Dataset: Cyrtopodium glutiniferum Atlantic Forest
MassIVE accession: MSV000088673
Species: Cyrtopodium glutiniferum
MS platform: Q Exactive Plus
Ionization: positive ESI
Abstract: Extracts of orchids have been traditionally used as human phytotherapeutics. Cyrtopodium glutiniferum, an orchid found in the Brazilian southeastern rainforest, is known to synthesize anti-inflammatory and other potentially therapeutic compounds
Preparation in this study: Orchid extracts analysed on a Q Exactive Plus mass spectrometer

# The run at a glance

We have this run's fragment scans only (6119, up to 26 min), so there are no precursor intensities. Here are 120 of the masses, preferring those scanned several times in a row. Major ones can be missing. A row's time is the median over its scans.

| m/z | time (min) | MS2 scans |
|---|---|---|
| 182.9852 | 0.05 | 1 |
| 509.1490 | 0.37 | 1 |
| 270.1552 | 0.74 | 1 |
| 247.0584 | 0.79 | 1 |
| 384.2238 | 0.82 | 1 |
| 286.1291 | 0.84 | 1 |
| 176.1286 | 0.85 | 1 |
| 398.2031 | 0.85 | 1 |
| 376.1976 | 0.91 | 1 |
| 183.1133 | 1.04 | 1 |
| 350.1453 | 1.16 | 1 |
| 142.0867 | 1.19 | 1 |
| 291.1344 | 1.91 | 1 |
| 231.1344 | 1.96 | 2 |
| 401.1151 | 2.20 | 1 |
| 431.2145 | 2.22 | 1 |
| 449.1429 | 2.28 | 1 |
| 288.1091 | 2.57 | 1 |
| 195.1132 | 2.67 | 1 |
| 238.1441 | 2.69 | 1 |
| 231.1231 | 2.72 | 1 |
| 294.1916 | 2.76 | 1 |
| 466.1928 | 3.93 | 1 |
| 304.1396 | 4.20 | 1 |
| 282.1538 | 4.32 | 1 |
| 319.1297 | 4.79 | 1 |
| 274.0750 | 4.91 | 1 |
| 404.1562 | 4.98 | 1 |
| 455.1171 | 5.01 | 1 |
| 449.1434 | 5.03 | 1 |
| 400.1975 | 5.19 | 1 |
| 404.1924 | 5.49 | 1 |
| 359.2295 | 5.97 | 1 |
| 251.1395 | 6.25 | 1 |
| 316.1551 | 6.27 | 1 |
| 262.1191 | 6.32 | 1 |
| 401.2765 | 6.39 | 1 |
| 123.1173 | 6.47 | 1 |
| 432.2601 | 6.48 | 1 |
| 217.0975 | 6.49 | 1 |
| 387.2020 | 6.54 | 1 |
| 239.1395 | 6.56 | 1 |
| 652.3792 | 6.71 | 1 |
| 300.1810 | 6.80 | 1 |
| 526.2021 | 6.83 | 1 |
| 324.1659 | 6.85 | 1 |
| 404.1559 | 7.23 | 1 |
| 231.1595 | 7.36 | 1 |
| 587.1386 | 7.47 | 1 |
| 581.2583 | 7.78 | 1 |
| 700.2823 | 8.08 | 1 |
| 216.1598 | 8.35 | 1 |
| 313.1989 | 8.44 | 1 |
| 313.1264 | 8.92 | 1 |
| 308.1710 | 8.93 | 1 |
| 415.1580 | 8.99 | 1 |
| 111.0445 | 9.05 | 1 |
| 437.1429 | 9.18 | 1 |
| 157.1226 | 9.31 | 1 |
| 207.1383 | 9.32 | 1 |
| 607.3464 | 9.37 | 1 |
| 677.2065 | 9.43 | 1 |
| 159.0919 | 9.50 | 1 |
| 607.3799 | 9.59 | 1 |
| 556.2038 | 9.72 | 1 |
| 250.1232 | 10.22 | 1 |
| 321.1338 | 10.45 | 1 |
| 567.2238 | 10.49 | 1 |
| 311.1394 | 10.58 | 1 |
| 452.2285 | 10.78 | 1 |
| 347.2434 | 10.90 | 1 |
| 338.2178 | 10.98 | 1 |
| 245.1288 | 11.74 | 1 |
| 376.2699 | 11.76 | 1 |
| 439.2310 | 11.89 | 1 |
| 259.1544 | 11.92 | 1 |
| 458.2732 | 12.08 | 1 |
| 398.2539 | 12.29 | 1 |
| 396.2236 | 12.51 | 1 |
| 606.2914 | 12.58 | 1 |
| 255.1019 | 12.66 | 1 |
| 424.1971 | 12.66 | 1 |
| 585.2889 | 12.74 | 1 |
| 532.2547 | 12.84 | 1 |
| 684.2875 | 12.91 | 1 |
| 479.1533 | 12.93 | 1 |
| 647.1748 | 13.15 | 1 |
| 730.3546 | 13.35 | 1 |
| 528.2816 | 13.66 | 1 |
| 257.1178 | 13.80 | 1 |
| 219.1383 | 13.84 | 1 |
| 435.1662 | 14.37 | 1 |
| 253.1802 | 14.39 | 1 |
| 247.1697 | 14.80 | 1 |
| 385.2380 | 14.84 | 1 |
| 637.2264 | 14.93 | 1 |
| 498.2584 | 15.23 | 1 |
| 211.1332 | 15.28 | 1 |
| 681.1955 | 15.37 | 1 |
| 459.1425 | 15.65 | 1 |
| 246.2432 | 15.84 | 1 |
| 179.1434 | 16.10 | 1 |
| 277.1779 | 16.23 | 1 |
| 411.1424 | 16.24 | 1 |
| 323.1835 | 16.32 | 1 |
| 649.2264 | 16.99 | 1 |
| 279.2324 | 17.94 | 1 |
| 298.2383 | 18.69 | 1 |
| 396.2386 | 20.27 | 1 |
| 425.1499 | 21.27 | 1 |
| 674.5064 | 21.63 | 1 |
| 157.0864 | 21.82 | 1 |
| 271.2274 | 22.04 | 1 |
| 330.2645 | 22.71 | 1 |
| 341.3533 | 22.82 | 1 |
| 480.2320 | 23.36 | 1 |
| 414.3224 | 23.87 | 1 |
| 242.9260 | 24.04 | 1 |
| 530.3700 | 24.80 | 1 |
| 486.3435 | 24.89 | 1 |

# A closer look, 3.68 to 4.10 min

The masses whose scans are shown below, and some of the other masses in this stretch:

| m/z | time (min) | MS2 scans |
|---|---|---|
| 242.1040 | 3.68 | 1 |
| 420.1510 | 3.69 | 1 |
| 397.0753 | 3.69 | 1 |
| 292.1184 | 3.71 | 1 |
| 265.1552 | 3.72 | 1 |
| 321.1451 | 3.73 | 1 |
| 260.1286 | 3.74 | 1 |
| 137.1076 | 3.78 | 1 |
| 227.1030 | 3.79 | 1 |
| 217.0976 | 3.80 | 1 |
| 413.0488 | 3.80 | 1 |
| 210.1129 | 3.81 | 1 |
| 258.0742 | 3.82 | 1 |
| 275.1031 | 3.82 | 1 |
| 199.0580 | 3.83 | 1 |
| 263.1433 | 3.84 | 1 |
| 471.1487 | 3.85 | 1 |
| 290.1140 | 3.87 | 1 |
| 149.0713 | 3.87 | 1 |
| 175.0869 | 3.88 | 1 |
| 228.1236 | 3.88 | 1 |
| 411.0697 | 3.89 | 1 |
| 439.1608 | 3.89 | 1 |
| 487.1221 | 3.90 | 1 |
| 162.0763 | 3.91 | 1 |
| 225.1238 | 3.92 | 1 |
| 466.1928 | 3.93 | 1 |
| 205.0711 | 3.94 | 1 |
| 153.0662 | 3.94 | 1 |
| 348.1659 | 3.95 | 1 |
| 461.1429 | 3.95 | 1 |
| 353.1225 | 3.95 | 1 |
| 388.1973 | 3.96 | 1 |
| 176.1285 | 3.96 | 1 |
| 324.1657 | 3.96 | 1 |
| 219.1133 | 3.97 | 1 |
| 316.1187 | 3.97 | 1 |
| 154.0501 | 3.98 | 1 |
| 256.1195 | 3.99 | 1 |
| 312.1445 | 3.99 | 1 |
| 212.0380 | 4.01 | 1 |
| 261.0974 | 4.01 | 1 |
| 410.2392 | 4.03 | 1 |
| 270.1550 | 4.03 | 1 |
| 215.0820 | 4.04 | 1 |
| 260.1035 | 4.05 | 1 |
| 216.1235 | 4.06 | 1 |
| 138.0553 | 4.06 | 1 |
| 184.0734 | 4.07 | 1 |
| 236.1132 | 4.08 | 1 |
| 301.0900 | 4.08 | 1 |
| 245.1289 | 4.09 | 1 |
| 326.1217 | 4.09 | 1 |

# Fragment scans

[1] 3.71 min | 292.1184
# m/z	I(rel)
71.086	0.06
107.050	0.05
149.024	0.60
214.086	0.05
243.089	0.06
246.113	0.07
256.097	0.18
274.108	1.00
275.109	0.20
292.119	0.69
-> Composition C15H18NO5+; not identified further. Confidence 0.99.
Peak formulas, by exact mass: 292.119: precursor; 274.108: C15H16NO4+; 246.113: C14H16NO3+; 149.024: C8H5O3+; 107.050: C7H7O+; 71.086: C5H11+

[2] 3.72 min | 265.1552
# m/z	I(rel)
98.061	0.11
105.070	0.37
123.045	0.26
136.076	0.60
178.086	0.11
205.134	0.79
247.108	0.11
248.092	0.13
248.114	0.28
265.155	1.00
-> Composition C14H21N2O3+; not identified further. Confidence 0.99.
Peak formulas, by exact mass: 265.155: precursor; 205.134: C12H17N2O+; 136.076: C8H10NO+; 123.045: C7H7O2+; 105.070: C8H9+; 98.061: C5H8NO+

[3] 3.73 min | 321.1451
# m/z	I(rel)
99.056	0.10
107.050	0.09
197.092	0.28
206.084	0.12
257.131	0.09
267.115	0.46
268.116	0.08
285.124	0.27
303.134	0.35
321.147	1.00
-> Best ion formula, uncertain: C16H21N2O5+. Confidence 0.82.
Peak formulas, by exact mass: 321.147: precursor; 285.124: C16H17N2O3+; 267.115: C16H15N2O2+; 257.131: C15H17N2O2+; 197.092: C9H13N2O3+; 107.050: C7H7O+; 99.056: C4H7N2O+
Chance of each structure for C16H20N2O5 [M+H]+: 20% Cc1ncc(CO)c(Cc2nc(C)c(O)c(CO)c2CO)c1O; 7% 5-(3-carboxypropanoylamino)-2-piperidin-1-ylbenzoic acid, O=C(O)CCC(=O)Nc1ccc(N2CCCCC2)c(C(=O)O)c1; 5% Cc1nc2[nH]c(=O)c(C3OC(CO)C(O)C3O)cc2c(C)c1C; 68% something else

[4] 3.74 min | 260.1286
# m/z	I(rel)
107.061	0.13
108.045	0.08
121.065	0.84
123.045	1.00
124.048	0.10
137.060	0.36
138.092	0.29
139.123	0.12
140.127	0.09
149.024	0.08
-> Likely formula C15H17NO3 ([M+H]+, ion C15H18NO3+). Confidence 0.99.
Peak formulas, by exact mass: 149.024: C8H5O3+; 138.092: C8H12NO+; 137.060: C8H9O2+; 123.045: C7H7O2+; 121.065: C8H9O+; 108.045: C6H6NO+
Chance of each structure for C15H17NO3 [M+H]+: 11% Norbelladine, Oc1ccc(CCNCc2ccc(O)c(O)c2)cc1; 89% something else

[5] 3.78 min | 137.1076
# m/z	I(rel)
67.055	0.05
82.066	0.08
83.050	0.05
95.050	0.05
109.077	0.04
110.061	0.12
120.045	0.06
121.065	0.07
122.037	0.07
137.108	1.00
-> Best ion formula, uncertain: C8H13N2+. This spectrum alone may not be enough to confirm it.

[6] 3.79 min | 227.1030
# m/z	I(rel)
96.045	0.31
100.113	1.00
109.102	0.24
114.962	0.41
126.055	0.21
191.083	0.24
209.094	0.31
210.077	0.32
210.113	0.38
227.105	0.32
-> Composition C10H15N2O4+; not identified further. Confidence 1.00.
Peak formulas, by exact mass: 227.105: precursor; 210.077: C10H12NO4+; 209.094: C10H13N2O3+; 191.083: C10H11N2O2+; 126.055: C6H8NO2+; 109.102: C8H13+; 96.045: C5H6NO+

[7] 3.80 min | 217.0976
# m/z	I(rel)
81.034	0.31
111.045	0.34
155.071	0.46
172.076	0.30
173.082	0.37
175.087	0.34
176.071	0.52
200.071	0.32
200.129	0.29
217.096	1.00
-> Precursor loses NH3 to 200.071, C2H2O to 175.087, CH3NO to 172.076. Low-mass fragments fit 173.082 C8H13O4+, 111.045 C6H7O2+, 81.034 C5H5O+. Formula: undetermined. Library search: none.

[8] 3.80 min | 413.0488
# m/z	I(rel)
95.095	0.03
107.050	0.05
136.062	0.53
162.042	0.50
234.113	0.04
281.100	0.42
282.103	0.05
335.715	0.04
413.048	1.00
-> Low-mass fragments fit 162.042 C6H4N5O+, 136.062 C5H6N5+, 107.050 C7H7O+. Formula: undetermined. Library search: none.

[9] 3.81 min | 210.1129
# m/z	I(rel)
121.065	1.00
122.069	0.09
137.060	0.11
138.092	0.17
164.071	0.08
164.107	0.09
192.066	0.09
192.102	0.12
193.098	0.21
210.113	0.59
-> Likely formula C11H15NO3 ([M+H]+, ion C11H16NO3+). Confidence 0.87.
Peak formulas, by exact mass: 210.113: precursor; 192.102: C11H14NO2+; 164.107: C10H14NO+; 164.071: C9H10NO2+; 138.092: C8H12NO+; 137.060: C8H9O2+; 121.065: C8H9O+

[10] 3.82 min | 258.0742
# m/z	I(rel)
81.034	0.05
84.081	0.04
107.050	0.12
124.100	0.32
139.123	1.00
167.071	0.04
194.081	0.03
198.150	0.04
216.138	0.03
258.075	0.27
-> Low-mass fragments fit 107.050 C7H7O+, 81.034 C5H5O+. Formula: undetermined. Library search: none.

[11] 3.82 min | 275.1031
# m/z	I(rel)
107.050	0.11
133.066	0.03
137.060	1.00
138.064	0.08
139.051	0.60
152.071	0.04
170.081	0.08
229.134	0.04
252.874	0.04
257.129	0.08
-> Likely formula C14H14N2O4 ([M+H]+, ion C14H15N2O4+). Confidence 0.93.
Peak formulas, by exact mass: 170.081: C8H12NO3+; 139.051: C6H7N2O2+; 137.060: C8H9O2+; 107.050: C7H7O+

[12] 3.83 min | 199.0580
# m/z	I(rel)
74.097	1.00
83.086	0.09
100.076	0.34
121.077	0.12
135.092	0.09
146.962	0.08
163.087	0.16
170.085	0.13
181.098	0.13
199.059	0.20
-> Formula: undetermined. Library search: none.

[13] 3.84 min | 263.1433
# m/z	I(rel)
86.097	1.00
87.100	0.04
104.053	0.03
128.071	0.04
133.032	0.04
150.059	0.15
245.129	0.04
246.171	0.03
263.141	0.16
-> Likely Leu-met, CSCCC(NC(=O)C(N)CC(C)C)C(=O)O or a close isomer (C11H22N2O3S, [M+H]+). Confidence 0.74.
Peak formulas, by exact mass: 263.141: precursor; 150.059: C5H12NO2S+; 128.071: C6H10NO2+; 86.097: C5H12N+
Chance of each structure for C11H22N2O3S [M+H]+: 14% Leu-met, CSCCC(NC(=O)C(N)CC(C)C)C(=O)O; 7% H-Ile-Met-OH, CCC(C)C(N)C(=O)NC(CCSC)C(=O)O; 79% something else

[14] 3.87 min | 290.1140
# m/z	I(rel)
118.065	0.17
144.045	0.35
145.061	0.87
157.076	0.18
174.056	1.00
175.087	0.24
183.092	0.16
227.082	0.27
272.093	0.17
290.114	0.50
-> Likely formula C14H15N3O4 ([M+H]+, ion C14H16N3O4+). Confidence 0.97.
Peak formulas, by exact mass: 290.114: precursor; 227.082: C13H11N2O2+; 183.092: C12H11N2+; 175.087: C10H11N2O+; 174.056: C10H8NO2+; 157.076: C10H9N2+; 145.061: C5H9N2O3+; 144.045: C9H6NO+; 118.065: C8H8N+

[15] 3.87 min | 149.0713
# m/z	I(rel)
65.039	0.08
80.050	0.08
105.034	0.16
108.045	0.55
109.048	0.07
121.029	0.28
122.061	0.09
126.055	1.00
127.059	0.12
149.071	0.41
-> Best ion formula, uncertain: C8H9N2O+.

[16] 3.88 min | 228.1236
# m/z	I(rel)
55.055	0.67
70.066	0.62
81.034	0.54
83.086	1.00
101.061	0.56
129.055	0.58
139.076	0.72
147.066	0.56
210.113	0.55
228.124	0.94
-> Composition C11H18NO4+; not identified further. Confidence 1.00.
Peak formulas, by exact mass: 228.124: precursor; 210.113: C11H16NO3+; 147.066: C6H11O4+; 139.076: C8H11O2+; 129.055: C6H9O3+; 101.061: C5H9O2+; 83.086: C6H11+; 81.034: C5H5O+; 70.066: C4H8N+; 55.055: C4H7+

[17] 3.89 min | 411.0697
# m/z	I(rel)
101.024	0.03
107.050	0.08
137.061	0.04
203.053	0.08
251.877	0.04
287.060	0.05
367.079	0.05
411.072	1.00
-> Best ion formula, uncertain: C16H20KO10+. This ion alone may not settle the call.

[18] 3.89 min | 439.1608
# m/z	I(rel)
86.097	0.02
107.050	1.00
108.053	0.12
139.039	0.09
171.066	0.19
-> Likely formula C21H26O10 ([M+H]+, ion C21H27O10+). Confidence 0.90.
Peak formulas, by exact mass: 171.066: C8H11O4+; 139.039: C7H7O3+; 107.050: C7H7O+

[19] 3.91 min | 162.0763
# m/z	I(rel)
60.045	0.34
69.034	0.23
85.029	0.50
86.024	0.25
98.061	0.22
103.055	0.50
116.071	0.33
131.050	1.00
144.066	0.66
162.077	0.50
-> Composition C6H12NO4+; not identified further. Confidence 1.00.
Peak formulas, by exact mass: 162.077: precursor; 144.066: C6H10NO3+; 116.071: C5H10NO2+; 98.061: C5H8NO+; 86.024: C3H4NO2+; 85.029: C4H5O2+; 69.034: C4H5O+; 60.045: C2H6NO+
Chance of each structure: 11% 2-amino-3,4,5,6-tetrahydroxyhexanal, NC(C=O)C(O)C(O)C(O)CO as [M+H-H2O]+; 5% Glucosamine, NC1C(O)OC(CO)C(O)C1O as [M+H-H2O]+; 3% 3-amino-2,3-dideoxy-scyllo-inosose, NC1CC(=O)C(O)C(O)C1O as [M+H]+; 81% something else

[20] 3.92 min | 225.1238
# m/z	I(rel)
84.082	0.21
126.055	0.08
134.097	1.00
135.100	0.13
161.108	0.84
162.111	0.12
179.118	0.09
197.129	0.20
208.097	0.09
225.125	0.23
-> Likely formula C11H16N2O3 ([M+H]+, ion C11H17N2O3+). Confidence 0.78.
Peak formulas, by exact mass: 225.125: precursor; 208.097: C11H14NO3+; 197.129: C10H17N2O2+; 179.118: C10H15N2O+; 161.108: C10H13N2+; 134.097: C9H12N+; 126.055: C6H8NO2+; 84.082: C5H10N+
Chance of each structure for C11H16N2O3 [M+H]+: 20% 2-amino-6-(2-formylpyrrol-1-yl)hexanoic acid, NC(CCCCn1cccc1C=O)C(=O)O; 5% O=CNC(CCCCn1cccc1)C(=O)O (in silico); 75% something else

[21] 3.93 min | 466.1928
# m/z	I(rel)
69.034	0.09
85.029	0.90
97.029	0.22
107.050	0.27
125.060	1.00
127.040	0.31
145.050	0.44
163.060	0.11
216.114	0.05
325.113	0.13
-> Likely formula C19H28O12 ([M+NH4]+, ion C19H32NO12+). Confidence 0.99.
Peak formulas, by exact mass: 163.060: C6H11O5+; 145.050: C6H9O4+; 127.040: C6H7O3+; 125.060: C7H9O2+; 107.050: C7H7O+; 97.029: C5H5O2+; 85.029: C4H5O2+; 69.034: C4H5O+

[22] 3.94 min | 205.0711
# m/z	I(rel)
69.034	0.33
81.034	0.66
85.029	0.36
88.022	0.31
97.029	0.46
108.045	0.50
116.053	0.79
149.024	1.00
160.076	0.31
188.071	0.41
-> Composition C8H13O6+; not identified further.

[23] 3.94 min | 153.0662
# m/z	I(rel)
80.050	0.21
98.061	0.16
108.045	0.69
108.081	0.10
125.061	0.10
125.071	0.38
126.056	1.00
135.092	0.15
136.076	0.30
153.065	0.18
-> Composition C7H9N2O2+; not identified further. Confidence 0.99.
Peak formulas, by exact mass: 153.065: precursor; 126.056: C6H8NO2+; 125.071: C6H9N2O+; 108.045: C6H6NO+; 98.061: C5H8NO+; 80.050: C5H6N+

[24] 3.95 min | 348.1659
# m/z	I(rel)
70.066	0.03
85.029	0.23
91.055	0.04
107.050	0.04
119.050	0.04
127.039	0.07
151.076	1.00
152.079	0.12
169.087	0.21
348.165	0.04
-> Likely COc1cc(CCO)ccc1OC1OC(CO)C(O)C(O)C1O or a close isomer (C15H22O8, [M+NH4]+). Confidence 0.79.
Peak formulas, by exact mass: 348.165: precursor; 169.087: C9H13O3+; 151.076: C9H11O2+; 127.039: C6H7O3+; 119.050: C8H7O+; 85.029: C4H5O2+
Chance of each structure for C15H22O8 [M+NH4]+: 12% COc1cc(CCO)ccc1OC1OC(CO)C(O)C(O)C1O; 8% COc1cc(CCOC2OC(CO)C(O)C(O)C2O)ccc1O; 3% COc1ccc(CCO)cc1OC1OC(CO)C(O)C(O)C1O (in silico); 77% something else

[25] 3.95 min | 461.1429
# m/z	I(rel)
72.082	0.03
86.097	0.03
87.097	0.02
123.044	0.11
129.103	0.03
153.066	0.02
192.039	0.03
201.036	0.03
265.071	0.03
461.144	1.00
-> Appears at about the same time as scan 18, and the two masses fit one molecule, C21H26O10, as [M+H]+ there and [M+Na]+ here. Without that clue: Low-mass fragments fit 129.103 C6H13N2O+, 123.044 C7H7O2+, 86.097 C5H12N+, 72.082 C4H10N+. Formula candidates: C19H21N6O8+, score 0.14. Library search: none.

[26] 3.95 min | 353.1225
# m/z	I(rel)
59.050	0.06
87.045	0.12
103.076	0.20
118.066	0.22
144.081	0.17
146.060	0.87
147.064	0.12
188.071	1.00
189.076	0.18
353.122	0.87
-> Comes out with scan 24, and the two masses fit one molecule, C15H22O8, as [M+NH4]+ there and [M+Na]+ here. From this scan alone: Low-mass fragments fit 146.060 C9H8NO+, 118.066 C8H8N+, 103.076 C5H11O2+, 87.045 C4H7O2+, 59.050 C3H7O+. Formula candidates: C11H22N4O7P+, score 0.10. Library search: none.

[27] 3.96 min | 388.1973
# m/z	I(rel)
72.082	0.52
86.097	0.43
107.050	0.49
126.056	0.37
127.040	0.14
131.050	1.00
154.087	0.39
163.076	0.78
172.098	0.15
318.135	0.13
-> Best ion formula, uncertain: C18H30NO8+. Confidence 0.81.
Peak formulas, by exact mass: 318.135: C17H20NO5+; 172.098: C8H14NO3+; 163.076: C10H11O2+; 154.087: C8H12NO2+; 131.050: C9H7O+; 127.040: C6H7O3+; 126.056: C6H8NO2+; 107.050: C7H7O+; 86.097: C5H12N+; 72.082: C4H10N+

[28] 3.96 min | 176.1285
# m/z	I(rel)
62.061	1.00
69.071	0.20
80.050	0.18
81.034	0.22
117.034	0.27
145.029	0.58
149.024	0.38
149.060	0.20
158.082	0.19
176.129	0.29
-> Likely formula C8H17NO3 ([M+H]+, ion C8H18NO3+).

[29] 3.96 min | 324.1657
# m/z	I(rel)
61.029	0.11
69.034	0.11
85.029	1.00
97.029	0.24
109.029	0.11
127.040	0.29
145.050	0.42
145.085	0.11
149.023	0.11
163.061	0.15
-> Likely formula C13H22O8 ([M+NH4]+, ion C13H26NO8+). Confidence 0.93.
Peak formulas, by exact mass: 163.061: C6H11O5+; 149.023: C8H5O3+; 145.050: C6H9O4+; 127.040: C6H7O3+; 109.029: C6H5O2+; 97.029: C5H5O2+; 85.029: C4H5O2+; 69.034: C4H5O+; 61.029: C2H5O2+

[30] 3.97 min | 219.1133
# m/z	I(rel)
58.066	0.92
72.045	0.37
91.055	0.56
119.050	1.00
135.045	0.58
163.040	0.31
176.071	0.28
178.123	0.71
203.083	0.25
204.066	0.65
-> Likely formula C12H14N2O2 ([M+H]+, ion C12H15N2O2+). Confidence 0.84.
Peak formulas, by exact mass: 203.083: C11H11N2O2+; 176.071: C10H10NO2+; 135.045: C8H7O2+; 119.050: C8H7O+; 91.055: C7H7+; 72.045: C3H6NO+; 58.066: C3H8N+

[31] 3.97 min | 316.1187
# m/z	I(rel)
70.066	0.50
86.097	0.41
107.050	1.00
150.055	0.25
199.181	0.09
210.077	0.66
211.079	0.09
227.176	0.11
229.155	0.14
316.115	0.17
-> Likely formula C17H17NO5 ([M+H]+, ion C17H18NO5+). Confidence 0.75.
Peak formulas, by exact mass: 210.077: C10H12NO4+; 150.055: C8H8NO2+; 107.050: C7H7O+; 86.097: C5H12N+; 70.066: C4H8N+

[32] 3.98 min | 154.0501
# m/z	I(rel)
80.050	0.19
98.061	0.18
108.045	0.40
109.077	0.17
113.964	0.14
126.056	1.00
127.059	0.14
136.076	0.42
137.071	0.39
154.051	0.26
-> Likely formula C7H7NO3 ([M+H]+, ion C7H8NO3+).

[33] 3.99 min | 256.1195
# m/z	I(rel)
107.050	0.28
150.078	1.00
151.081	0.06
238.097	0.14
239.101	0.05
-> Formula candidates: C13H14N5O+, score 0.66. Top candidate: [M+H]+ of C13H13N5O. Assuming C13H14N5O+: assigned product ions: 150.078 C6H8N5+, 107.050 C7H7O+. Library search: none.

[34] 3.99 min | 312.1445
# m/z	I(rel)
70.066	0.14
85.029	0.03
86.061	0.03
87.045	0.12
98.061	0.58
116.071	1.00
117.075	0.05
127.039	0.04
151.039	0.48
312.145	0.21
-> Likely formula C15H21NO6 ([M+H]+, ion C15H22NO6+). Confidence 0.74.
Peak formulas, by exact mass: 312.145: precursor; 151.039: C8H7O3+; 116.071: C5H10NO2+; 98.061: C5H8NO+; 87.045: C4H7O2+; 70.066: C4H8N+

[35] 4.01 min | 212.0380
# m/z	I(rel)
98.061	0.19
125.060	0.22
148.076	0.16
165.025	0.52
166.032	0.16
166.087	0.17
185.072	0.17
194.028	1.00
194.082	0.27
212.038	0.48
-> Best ion formula, uncertain: C9H10NO3S+. This spectrum alone may not be enough to confirm it. Confidence 0.67.
Peak formulas, by exact mass: 212.038: precursor; 194.028: C9H8NO2S+; 166.032: C8H8NOS+; 165.025: C8H7NOS+•; 148.076: C9H10NO+; 125.060: C7H9O2+; 98.061: C5H8NO+

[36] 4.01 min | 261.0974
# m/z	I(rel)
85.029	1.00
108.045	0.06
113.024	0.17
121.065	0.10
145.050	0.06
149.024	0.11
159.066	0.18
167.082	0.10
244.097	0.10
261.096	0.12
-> Composition C11H17O7+; not identified further. Confidence 0.99.
Peak formulas, by exact mass: 261.096: precursor; 159.066: C7H11O4+; 149.024: C8H5O3+; 145.050: C6H9O4+; 121.065: C8H9O+; 113.024: C5H5O3+; 85.029: C4H5O2+

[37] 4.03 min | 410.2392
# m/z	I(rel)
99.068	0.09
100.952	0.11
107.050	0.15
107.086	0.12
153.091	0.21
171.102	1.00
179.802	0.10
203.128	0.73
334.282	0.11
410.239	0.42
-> Low-mass fragments fit 107.086 C8H11+, 107.050 C7H7O+. Formula: undetermined. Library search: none.

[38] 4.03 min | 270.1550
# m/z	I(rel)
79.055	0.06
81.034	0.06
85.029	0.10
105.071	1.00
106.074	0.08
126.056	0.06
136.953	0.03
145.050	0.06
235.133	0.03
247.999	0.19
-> Best ion formula, uncertain: C10H24NO7+. This ion alone may not settle the call. Confidence 0.61.
Peak formulas, by exact mass: 145.050: C6H9O4+; 105.071: C8H9+; 85.029: C4H5O2+; 81.034: C5H5O+; 79.055: C6H7+

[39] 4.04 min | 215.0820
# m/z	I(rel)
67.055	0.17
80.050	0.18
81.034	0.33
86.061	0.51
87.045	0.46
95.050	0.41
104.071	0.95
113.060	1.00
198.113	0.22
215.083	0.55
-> Composition C12H11N2O2+; not identified further.

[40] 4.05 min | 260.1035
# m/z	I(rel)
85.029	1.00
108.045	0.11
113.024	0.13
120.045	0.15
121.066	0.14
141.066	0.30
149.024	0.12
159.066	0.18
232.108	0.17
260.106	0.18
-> Best ion formula, uncertain: C13H14N3O3+. Confidence 0.86.
Peak formulas, by exact mass: 260.106: precursor; 149.024: C8H5O3+; 141.066: C6H9N2O2+; 121.066: C8H9O+; 120.045: C7H6NO+; 113.024: C5H5O3+; 108.045: C6H6NO+; 85.029: C4H5O2+

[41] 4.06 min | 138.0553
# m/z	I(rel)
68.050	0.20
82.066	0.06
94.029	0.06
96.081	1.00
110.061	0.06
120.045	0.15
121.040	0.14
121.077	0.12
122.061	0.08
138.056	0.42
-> Composition C7H8NO2+; not identified further. Some main peaks are unassigned, so the spectrum may be mixed.

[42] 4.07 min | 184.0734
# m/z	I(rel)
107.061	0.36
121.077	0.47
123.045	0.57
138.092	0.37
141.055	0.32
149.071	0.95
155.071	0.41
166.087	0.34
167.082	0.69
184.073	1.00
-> Low-mass fragments fit 155.071 C8H11O3+, 141.055 C7H9O3+, 123.045 C7H7O2+, 121.077 C7H9N2+, 107.061 C6H7N2+. Formula: undetermined. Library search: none.

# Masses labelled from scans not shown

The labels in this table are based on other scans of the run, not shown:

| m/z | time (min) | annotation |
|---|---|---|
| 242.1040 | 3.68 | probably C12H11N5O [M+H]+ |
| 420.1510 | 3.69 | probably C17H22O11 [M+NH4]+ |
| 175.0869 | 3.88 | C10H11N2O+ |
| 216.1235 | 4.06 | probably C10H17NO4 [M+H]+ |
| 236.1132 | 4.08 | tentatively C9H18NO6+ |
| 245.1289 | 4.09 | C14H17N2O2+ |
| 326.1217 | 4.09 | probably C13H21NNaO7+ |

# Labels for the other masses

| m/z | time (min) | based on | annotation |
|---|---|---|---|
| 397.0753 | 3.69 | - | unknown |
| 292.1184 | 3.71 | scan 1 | C15H18NO5+ |
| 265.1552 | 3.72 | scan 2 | C14H21N2O3+ |
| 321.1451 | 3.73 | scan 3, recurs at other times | tentatively C16H21N2O5+ (perhaps background, or a peak's tail) |
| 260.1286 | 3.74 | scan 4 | probably C15H17NO3 [M+H]+ |
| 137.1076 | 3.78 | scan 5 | tentatively C8H13N2+ |
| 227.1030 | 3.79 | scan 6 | C10H15N2O4+ |
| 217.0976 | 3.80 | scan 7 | unknown |
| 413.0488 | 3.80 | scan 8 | unknown |
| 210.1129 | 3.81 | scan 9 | probably C11H15NO3 [M+H]+ |
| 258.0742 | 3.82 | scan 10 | unknown |
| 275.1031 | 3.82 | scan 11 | probably C14H14N2O4 [M+H]+ |
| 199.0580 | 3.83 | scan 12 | unknown |
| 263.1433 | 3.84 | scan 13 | likely Leu-met or an isomer, C11H22N2O3S [M+H]+ |
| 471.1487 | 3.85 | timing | probably [M+Na]+ of the molecule that gives 466.1928 (C19H28O12) |
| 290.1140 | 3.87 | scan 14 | probably C14H15N3O4 [M+H]+ |
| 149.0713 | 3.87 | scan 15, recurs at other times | tentatively C8H9N2O+ (perhaps background, or a peak's tail) |
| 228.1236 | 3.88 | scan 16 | C11H18NO4+ |
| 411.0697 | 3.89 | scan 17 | tentatively C16H20KO10+ |
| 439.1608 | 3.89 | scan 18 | probably C21H26O10 [M+H]+ |
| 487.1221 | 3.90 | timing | probably [M+K]+ of the molecule that gives 466.1928 (C19H28O12) |
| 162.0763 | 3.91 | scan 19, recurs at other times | C6H12NO4+ (perhaps background, or a peak's tail) |
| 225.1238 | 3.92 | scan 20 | probably C11H16N2O3 [M+H]+ |
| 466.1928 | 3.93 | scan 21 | probably C19H28O12 [M+NH4]+ |
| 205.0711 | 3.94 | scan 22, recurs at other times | probably C8H13O6+ (perhaps background, or a peak's tail) |
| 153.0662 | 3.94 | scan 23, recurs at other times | C7H9N2O2+ (perhaps background, or a peak's tail) |
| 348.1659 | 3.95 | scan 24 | likely COc1cc(CCO)ccc1OC1OC(CO)C(O)C(O)C1O or an isomer, C15H22O8 [M+NH4]+ |
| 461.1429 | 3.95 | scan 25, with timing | probably [M+Na]+ of the molecule that gives 439.1608 (C21H26O10) |
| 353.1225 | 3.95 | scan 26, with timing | probably [M+Na]+ of the molecule that gives 348.1659 (likely COc1cc(CCO)ccc1OC1OC(CO)C(O)C(O)C1O or an isomer) |
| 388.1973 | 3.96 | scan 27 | tentatively C18H30NO8+ |
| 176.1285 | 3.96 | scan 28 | probably C8H17NO3 [M+H]+ |
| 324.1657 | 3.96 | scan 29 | probably C13H22O8 [M+NH4]+ |
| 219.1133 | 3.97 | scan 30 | probably C12H14N2O2 [M+H]+ |
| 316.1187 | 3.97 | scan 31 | probably C17H17NO5 [M+H]+ |
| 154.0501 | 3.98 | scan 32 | probably C7H7NO3 [M+H]+ |
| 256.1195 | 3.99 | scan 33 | unknown |
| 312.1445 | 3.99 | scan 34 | probably C15H21NO6 [M+H]+ |
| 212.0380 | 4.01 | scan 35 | tentatively C9H10NO3S+ |
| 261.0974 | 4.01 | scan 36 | C11H17O7+ |
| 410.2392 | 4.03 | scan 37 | unknown |
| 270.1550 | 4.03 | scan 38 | tentatively C10H24NO7+ |
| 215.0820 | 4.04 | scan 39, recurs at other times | probably C12H11N2O2+ (perhaps background, or a peak's tail) |
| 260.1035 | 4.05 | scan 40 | tentatively C13H14N3O3+ |
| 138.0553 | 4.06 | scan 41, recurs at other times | probably C7H8NO2+ (the spectrum may be mixed) (perhaps background, or a peak's tail) |
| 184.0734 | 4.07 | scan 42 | unknown |
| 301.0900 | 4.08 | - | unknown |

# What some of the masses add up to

- At 3.89 min, 2 masses probably come from one molecule, C21H26O10: 439.1608 [M+H]+ and 461.1429 [M+Na]+.
- At 3.93 min, 3 masses probably come from one molecule, C19H28O12: 466.1928 [M+NH4]+, 471.1487 [M+Na]+ and 487.1221 [M+K]+.
- At 3.95 min, 2 masses probably come from one molecule, likely COc1cc(CCO)ccc1OC1OC(CO)C(O)C(O)C1O or an isomer (C15H22O8): 348.1659 [M+NH4]+ and 353.1225 [M+Na]+.